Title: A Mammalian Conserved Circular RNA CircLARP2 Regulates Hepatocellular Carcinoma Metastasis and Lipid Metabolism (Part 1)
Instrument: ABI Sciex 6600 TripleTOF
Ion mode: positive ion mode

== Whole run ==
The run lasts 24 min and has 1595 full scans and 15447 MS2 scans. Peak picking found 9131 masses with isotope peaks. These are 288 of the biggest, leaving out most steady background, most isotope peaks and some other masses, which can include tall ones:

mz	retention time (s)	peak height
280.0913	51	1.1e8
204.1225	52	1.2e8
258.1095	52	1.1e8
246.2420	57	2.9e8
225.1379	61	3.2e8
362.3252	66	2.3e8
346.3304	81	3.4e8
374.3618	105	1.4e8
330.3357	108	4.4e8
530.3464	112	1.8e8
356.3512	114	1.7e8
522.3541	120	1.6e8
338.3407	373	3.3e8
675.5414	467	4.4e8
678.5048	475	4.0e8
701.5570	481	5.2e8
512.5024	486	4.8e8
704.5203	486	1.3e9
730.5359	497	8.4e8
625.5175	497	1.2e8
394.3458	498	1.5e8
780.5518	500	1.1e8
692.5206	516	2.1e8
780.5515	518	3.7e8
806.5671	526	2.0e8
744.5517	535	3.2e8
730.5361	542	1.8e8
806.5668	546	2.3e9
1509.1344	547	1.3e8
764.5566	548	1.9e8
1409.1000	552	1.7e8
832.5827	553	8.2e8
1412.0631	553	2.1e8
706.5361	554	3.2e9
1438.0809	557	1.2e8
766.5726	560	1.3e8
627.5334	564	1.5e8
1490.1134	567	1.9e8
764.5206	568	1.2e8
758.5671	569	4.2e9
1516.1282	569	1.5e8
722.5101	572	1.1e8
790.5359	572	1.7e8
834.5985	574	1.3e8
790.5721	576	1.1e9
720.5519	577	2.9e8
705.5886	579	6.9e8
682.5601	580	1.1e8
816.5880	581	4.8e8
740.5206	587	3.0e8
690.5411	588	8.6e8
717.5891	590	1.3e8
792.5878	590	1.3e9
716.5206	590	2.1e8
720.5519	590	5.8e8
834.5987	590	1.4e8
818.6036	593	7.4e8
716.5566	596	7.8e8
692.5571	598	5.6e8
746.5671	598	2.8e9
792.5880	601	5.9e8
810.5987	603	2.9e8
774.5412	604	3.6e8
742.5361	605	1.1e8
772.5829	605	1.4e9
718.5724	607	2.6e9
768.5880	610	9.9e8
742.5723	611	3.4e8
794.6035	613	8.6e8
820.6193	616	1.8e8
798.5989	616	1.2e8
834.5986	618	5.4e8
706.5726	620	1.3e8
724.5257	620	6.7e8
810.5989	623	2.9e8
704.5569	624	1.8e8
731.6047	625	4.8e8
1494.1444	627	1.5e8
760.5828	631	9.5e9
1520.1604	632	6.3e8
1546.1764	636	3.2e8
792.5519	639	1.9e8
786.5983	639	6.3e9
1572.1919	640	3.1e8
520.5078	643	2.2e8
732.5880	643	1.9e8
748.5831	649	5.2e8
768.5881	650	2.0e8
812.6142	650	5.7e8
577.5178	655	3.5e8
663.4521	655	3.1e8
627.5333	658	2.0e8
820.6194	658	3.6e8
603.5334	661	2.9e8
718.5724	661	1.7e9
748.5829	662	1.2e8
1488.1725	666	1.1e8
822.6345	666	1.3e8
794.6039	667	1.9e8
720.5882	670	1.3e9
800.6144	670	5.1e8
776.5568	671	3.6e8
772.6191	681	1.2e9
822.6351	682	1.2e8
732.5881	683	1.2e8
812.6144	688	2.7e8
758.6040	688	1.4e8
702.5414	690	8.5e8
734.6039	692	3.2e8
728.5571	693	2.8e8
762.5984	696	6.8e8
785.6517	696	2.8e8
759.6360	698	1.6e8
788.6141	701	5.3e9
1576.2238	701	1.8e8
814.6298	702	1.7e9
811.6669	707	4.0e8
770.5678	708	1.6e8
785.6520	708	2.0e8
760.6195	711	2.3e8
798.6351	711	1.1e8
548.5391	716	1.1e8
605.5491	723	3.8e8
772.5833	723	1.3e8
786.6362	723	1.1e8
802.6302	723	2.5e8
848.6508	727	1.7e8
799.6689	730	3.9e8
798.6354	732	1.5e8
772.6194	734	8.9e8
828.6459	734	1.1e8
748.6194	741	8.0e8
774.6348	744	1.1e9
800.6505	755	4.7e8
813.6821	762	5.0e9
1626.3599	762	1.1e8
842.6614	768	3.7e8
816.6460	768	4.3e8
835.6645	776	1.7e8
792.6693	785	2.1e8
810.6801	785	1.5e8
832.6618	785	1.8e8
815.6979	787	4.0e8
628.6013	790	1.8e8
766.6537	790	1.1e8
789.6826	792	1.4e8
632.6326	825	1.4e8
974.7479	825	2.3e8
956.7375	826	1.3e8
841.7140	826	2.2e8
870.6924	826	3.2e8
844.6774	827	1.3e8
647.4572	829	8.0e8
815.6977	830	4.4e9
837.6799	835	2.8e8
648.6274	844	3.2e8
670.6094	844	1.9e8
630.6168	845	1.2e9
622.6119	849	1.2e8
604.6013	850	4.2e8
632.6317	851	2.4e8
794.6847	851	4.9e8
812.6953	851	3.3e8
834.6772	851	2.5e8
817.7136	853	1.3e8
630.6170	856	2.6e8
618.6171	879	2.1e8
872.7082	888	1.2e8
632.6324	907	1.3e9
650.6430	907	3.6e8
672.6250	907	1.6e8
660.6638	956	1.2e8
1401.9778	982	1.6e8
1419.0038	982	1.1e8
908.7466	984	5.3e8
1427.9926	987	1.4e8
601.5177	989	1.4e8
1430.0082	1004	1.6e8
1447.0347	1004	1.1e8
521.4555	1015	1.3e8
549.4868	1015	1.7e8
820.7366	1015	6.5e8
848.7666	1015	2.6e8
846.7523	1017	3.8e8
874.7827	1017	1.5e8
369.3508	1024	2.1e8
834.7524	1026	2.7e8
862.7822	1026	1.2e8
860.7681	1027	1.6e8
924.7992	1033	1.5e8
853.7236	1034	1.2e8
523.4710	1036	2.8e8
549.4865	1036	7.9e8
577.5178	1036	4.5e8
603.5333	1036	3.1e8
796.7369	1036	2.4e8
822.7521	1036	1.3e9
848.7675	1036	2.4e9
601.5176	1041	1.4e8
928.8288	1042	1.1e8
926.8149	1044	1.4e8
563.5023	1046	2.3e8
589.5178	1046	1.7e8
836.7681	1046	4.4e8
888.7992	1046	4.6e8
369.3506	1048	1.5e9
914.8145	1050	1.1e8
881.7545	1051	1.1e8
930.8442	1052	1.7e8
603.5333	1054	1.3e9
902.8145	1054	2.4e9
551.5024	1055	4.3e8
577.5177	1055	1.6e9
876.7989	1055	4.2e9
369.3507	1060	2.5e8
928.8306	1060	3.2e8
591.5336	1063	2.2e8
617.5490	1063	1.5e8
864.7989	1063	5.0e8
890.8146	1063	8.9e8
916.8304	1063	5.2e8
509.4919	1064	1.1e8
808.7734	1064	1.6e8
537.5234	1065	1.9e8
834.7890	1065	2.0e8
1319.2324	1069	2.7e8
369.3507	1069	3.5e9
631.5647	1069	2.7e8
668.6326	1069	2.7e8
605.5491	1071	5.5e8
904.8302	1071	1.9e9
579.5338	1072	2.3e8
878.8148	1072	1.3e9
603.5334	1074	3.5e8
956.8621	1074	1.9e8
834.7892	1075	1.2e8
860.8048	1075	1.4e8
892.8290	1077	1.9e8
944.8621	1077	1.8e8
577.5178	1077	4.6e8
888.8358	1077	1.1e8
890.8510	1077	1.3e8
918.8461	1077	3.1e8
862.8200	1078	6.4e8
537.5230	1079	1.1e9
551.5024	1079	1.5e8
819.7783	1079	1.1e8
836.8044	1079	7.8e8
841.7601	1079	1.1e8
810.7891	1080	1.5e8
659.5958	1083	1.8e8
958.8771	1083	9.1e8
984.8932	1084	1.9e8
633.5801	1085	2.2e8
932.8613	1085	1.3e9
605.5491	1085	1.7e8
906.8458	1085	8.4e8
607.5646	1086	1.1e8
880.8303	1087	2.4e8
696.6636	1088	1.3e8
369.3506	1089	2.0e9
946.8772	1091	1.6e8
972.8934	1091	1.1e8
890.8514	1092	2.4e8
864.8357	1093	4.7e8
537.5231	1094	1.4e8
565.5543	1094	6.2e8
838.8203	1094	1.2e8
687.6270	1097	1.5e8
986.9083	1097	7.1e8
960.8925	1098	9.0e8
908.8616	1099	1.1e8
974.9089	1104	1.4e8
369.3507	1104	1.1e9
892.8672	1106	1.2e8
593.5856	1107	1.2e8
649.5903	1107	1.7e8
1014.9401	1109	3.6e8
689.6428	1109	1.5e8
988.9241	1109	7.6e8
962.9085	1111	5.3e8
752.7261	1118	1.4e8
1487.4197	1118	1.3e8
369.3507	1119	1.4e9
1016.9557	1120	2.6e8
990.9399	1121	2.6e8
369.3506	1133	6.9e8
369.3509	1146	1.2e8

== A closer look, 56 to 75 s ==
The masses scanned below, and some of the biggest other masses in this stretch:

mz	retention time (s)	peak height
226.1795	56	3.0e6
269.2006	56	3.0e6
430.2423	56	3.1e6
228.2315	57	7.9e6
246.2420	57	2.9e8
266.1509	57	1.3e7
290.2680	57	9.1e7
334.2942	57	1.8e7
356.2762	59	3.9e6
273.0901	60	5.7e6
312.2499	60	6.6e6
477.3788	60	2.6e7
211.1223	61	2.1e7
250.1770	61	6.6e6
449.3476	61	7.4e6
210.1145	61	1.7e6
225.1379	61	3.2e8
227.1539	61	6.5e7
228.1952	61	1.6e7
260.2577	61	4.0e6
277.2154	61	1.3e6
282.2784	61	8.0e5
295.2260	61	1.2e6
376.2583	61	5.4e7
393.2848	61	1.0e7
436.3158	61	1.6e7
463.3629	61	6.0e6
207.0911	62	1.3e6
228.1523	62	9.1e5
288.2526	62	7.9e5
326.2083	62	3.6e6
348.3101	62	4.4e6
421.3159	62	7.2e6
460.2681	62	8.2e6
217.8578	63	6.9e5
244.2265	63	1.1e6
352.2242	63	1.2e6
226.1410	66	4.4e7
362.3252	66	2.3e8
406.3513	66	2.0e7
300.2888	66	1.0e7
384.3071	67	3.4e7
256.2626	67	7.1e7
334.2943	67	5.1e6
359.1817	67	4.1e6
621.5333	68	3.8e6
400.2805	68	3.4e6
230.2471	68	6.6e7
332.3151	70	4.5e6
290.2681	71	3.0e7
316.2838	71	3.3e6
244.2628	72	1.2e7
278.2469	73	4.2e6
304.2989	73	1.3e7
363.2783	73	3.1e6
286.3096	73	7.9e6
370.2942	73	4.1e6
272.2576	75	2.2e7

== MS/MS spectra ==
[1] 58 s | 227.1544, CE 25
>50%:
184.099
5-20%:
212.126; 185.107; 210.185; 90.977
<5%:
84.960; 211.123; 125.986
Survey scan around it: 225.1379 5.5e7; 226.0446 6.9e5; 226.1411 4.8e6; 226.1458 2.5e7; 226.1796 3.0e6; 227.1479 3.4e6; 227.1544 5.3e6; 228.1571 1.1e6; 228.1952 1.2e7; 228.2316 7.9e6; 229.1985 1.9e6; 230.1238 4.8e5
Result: Ranked ion formulas (unconfirmed): C15H19N2+ 0.47. Mass differences fit C3H6 to 185.107.

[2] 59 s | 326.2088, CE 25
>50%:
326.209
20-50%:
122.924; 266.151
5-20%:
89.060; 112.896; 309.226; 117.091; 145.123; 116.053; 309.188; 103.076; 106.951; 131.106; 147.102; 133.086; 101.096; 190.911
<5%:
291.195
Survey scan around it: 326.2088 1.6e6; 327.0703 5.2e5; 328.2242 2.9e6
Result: Fragments with one fitting formula: 147.102 C7H15O3+, 145.123 C8H17O2+, 133.086 C6H13O3+, 131.106 C7H15O2+, 117.091 C6H13O2+, 103.076 C5H11O2+, 101.096 C6H13O+, 89.060 C4H9O2+. Often a marker: 133.086 (polyethylene glycol unit), 89.060 (polyethylene glycol unit); isomers are possible.

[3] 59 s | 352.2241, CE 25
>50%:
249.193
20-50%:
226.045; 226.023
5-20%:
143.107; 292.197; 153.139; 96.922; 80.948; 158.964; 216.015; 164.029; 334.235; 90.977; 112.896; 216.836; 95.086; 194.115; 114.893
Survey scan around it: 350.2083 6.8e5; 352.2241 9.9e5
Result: Fragments with one fitting formula: 153.139 C9H17N2+, 143.107 C8H15O2+, 95.086 C7H11+.

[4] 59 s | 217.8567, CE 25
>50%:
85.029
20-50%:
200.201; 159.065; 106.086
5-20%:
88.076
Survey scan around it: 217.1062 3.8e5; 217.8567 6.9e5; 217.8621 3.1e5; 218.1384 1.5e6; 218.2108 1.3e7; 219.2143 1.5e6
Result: Unassigned. The spectrum may be mixed.

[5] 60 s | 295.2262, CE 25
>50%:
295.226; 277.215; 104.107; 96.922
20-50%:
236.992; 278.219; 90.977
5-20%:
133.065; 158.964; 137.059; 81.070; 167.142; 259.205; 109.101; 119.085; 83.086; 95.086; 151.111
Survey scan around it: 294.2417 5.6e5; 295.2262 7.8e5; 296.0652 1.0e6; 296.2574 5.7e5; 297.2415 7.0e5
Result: The ion is C18H31O3+. Some main peaks are unassigned, so the spectrum may be mixed.

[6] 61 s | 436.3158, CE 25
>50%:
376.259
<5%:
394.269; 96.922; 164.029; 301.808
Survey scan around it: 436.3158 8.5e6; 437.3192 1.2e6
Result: Tentative composition C24H42N3O4+. A better scan would help confirm this.
Peaks:
- 376.259 C21H34N3O3+ loss of C3H8O

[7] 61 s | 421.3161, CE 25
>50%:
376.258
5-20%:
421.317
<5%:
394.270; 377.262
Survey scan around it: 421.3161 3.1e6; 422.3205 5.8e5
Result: Tentative composition C23H41N4O3+.

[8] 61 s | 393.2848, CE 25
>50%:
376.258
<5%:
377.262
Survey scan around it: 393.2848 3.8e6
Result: Tentative composition C21H37N4O3+.

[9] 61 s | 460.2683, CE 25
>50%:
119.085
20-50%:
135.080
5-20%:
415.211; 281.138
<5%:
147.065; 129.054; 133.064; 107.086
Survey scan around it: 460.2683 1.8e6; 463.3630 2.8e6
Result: The ion is best explained as C26H38NO6+.
Peaks:
- 119.085 C9H11+
- 135.080 C9H11O+
- 281.138 C15H21O5+
- 415.211 C24H31O6+ loss of C2H7N

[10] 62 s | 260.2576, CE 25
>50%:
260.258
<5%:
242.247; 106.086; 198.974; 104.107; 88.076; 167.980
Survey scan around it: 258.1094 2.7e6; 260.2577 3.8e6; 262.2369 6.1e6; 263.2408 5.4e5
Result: The ion is C15H34NO2+.
Candidates, with the chance of each:
- 2-[2-hydroxyethyl(undecyl)amino]ethanol, CCCCCCCCCCCN(CCO)CCO as [M+H]+ (in silico) (12%)
- Methyl tetradecanoate, CCCCCCCCCCCCCC(=O)OC as [M+NH4]+ (3%)
- something else (85%)
Peaks:
- 88.076 C4H10NO+
- 104.107 C5H14NO+
- 106.086 C4H12NO2+
- 242.247 C15H32NO+ loss of H2O
- 260.258 C15H34NO2+ precursor

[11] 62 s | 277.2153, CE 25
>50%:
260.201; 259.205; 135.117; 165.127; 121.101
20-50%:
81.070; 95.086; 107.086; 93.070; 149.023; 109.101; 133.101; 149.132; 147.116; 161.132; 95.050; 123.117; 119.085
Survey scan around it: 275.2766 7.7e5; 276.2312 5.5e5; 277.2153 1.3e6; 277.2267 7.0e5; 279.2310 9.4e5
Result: Mass differences fit H2O to 259.205. Fragments with one fitting formula: 165.127 C11H17O+, 149.132 C11H17+, 147.116 C11H15+, 135.117 C10H15+, 133.101 C10H13+, 123.117 C9H15+, 121.101 C9H13+, 119.085 C9H11+, 109.101 C8H13+, 107.086 C8H11+, 95.086 C7H11+, 95.050 C6H7O+, 93.070 C7H9+, 81.070 C6H9+.

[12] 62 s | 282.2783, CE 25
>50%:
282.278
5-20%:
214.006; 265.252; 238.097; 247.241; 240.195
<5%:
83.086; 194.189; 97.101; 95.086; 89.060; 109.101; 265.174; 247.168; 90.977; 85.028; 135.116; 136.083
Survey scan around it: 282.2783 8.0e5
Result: The ion is C18H36NO+.

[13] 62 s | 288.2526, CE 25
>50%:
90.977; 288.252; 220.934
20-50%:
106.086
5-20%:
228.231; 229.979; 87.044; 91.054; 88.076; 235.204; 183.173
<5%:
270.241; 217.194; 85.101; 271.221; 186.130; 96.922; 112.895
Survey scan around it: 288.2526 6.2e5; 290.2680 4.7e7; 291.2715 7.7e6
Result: Tentative composition C16H34NO3+.

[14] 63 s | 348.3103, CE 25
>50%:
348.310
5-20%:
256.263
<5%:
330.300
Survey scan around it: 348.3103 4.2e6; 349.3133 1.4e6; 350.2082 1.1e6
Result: The ion is C19H42NO4+.
Candidates for C19H41NO4 [M+H]+, with the chance of each:
- CCCCCCCCCCCCN(CCO)CCOCC(O)CO (in silico) (13%)
- something else (87%)
Peaks:
- 256.263 C16H34NO+ loss of C3H8O3
- 330.300 C19H40NO3+ loss of H2O
- 348.310 C19H42NO4+ precursor

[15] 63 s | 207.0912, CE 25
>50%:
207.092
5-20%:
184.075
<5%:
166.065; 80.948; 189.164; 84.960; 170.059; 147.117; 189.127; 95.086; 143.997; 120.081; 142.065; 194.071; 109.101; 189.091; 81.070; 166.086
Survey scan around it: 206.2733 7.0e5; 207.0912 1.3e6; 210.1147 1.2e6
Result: Likely calcium adduct ion: CaC8H15N4+.

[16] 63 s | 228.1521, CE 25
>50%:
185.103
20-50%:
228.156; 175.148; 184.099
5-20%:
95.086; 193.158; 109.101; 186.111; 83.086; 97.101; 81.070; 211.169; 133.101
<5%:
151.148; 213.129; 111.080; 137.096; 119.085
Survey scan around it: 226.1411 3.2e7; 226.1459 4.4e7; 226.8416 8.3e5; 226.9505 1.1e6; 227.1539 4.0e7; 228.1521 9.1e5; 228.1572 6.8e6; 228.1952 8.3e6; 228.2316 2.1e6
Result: Fragments with one fitting formula: 109.101 C8H13+, 97.101 C7H13+, 95.086 C7H11+, 83.086 C6H11+, 81.070 C6H9+. The spectrum may be mixed.

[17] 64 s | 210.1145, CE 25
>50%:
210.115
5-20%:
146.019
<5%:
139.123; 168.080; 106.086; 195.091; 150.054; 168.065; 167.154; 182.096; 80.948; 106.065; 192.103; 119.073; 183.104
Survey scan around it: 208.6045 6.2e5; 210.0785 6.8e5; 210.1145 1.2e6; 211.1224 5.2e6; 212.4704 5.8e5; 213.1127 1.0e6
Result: Mass differences fit HCN to 183.104. Fragments with one fitting formula: 106.086 C4H12NO2+, 106.065 C7H8N+.

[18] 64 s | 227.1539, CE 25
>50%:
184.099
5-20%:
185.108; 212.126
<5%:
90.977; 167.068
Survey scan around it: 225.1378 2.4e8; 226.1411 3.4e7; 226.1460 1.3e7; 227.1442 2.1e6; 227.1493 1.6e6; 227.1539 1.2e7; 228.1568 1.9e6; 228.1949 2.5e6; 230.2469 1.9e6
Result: Ranked ion formulas (unconfirmed): C15H19N2+ 0.83. The first would be C15H18N2 as [M+H]+.

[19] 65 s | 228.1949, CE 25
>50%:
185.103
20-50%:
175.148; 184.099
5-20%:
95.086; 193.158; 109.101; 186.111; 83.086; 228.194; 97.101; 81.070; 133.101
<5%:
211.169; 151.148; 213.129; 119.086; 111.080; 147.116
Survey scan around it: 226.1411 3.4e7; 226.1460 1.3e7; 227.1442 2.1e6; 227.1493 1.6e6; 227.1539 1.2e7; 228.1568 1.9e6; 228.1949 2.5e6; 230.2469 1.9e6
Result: The ion is C13H26NO2+.

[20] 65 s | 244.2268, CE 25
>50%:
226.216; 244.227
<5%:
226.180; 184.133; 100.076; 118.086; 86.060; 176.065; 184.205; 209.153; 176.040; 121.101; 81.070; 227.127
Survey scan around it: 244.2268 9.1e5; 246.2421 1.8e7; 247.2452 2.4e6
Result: The ion is C14H30NO2+.
Peaks:
- 226.216 C14H28NO+ loss of H2O
- 244.227 C14H30NO2+ precursor

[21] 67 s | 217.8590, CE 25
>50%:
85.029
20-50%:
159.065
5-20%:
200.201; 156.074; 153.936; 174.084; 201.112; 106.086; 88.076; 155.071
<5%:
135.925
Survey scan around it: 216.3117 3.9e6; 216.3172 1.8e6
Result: No confident match or formula.

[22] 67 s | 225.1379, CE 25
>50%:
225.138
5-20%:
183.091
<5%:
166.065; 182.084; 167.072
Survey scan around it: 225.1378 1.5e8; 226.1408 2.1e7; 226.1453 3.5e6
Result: Ion C15H17N2+, likely [M+H]+ of C15H16N2; structure open.
Peaks:
- 166.065 C12H8N+ loss of C3H9N
- 183.091 C12H11N2+ loss of C3H6
- 225.138 C15H17N2+ precursor

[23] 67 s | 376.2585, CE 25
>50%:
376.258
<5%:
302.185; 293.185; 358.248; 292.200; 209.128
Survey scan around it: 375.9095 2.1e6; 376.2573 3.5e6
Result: The ion is C21H34N3O3+.

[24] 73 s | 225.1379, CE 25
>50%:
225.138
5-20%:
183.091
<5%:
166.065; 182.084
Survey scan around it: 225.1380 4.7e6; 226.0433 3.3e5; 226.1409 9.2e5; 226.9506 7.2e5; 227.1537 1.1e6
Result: Ion C15H17N2+, likely [M+H]+ of C15H16N2; structure open.
Peaks:
- 166.065 C12H8N+ loss of C3H9N
- 183.091 C12H11N2+ loss of C3H6
- 225.138 C15H17N2+ precursor

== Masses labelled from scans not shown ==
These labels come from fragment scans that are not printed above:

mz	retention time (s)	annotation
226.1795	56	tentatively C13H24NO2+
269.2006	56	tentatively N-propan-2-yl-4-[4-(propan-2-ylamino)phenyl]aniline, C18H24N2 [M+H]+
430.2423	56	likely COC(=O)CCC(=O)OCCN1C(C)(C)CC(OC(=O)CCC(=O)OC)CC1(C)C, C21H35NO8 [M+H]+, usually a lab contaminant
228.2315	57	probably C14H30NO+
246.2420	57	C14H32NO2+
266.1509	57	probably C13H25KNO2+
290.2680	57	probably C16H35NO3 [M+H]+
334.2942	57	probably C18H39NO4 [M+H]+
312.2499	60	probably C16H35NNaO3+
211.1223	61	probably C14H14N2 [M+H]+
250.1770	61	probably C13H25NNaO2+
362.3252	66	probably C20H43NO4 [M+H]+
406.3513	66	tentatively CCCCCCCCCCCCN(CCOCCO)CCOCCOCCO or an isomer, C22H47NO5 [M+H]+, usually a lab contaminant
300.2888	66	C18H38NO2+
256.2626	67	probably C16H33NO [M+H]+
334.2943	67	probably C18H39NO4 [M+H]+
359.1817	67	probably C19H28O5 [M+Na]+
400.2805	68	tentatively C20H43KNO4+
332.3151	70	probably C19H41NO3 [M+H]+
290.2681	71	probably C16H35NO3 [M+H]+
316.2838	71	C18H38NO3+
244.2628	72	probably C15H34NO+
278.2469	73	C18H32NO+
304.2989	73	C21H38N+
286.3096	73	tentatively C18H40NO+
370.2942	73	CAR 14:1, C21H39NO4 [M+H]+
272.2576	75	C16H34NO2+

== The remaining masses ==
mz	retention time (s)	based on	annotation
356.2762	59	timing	probably [M+Na]+ of the molecule that gives 334.2942 (C18H39NO4)
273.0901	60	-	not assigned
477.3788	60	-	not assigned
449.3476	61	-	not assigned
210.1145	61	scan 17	not assigned
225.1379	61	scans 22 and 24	probably C15H16N2 [M+H]+
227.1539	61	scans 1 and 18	not assigned
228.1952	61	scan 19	probably C13H26NO2+
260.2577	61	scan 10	C15H34NO2+
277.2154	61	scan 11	not assigned
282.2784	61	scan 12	probably C18H36NO+
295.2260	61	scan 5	probably C18H31O3+ (the spectrum may be mixed)
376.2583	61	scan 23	probably C21H34N3O3+
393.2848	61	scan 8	tentatively C21H37N4O3+
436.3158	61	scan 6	tentatively C24H42N3O4+
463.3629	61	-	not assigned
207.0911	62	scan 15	probably a calcium adduct ion
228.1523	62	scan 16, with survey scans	probably an isotope peak of 227.1539
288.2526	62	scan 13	tentatively C16H34NO3+
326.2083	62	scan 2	not assigned
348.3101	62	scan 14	C19H42NO4+
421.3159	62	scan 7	tentatively C23H41N4O3+
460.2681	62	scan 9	C26H38NO6+
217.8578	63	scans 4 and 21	not assigned
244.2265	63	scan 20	C14H30NO2+
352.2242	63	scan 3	not assigned
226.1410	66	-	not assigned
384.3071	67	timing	probably [M+Na]+ of the molecule that gives 362.3252 (C20H43NO4)
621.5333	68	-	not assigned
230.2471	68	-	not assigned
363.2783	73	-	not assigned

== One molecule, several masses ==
- At 57 s, 2 masses probably come from one molecule, C18H39NO4: 334.2942 [M+H]+ and 356.2762 [M+Na]+.
- At 66 s, 2 masses probably come from one molecule, C20H43NO4: 362.3252 [M+H]+ and 384.3071 [M+Na]+.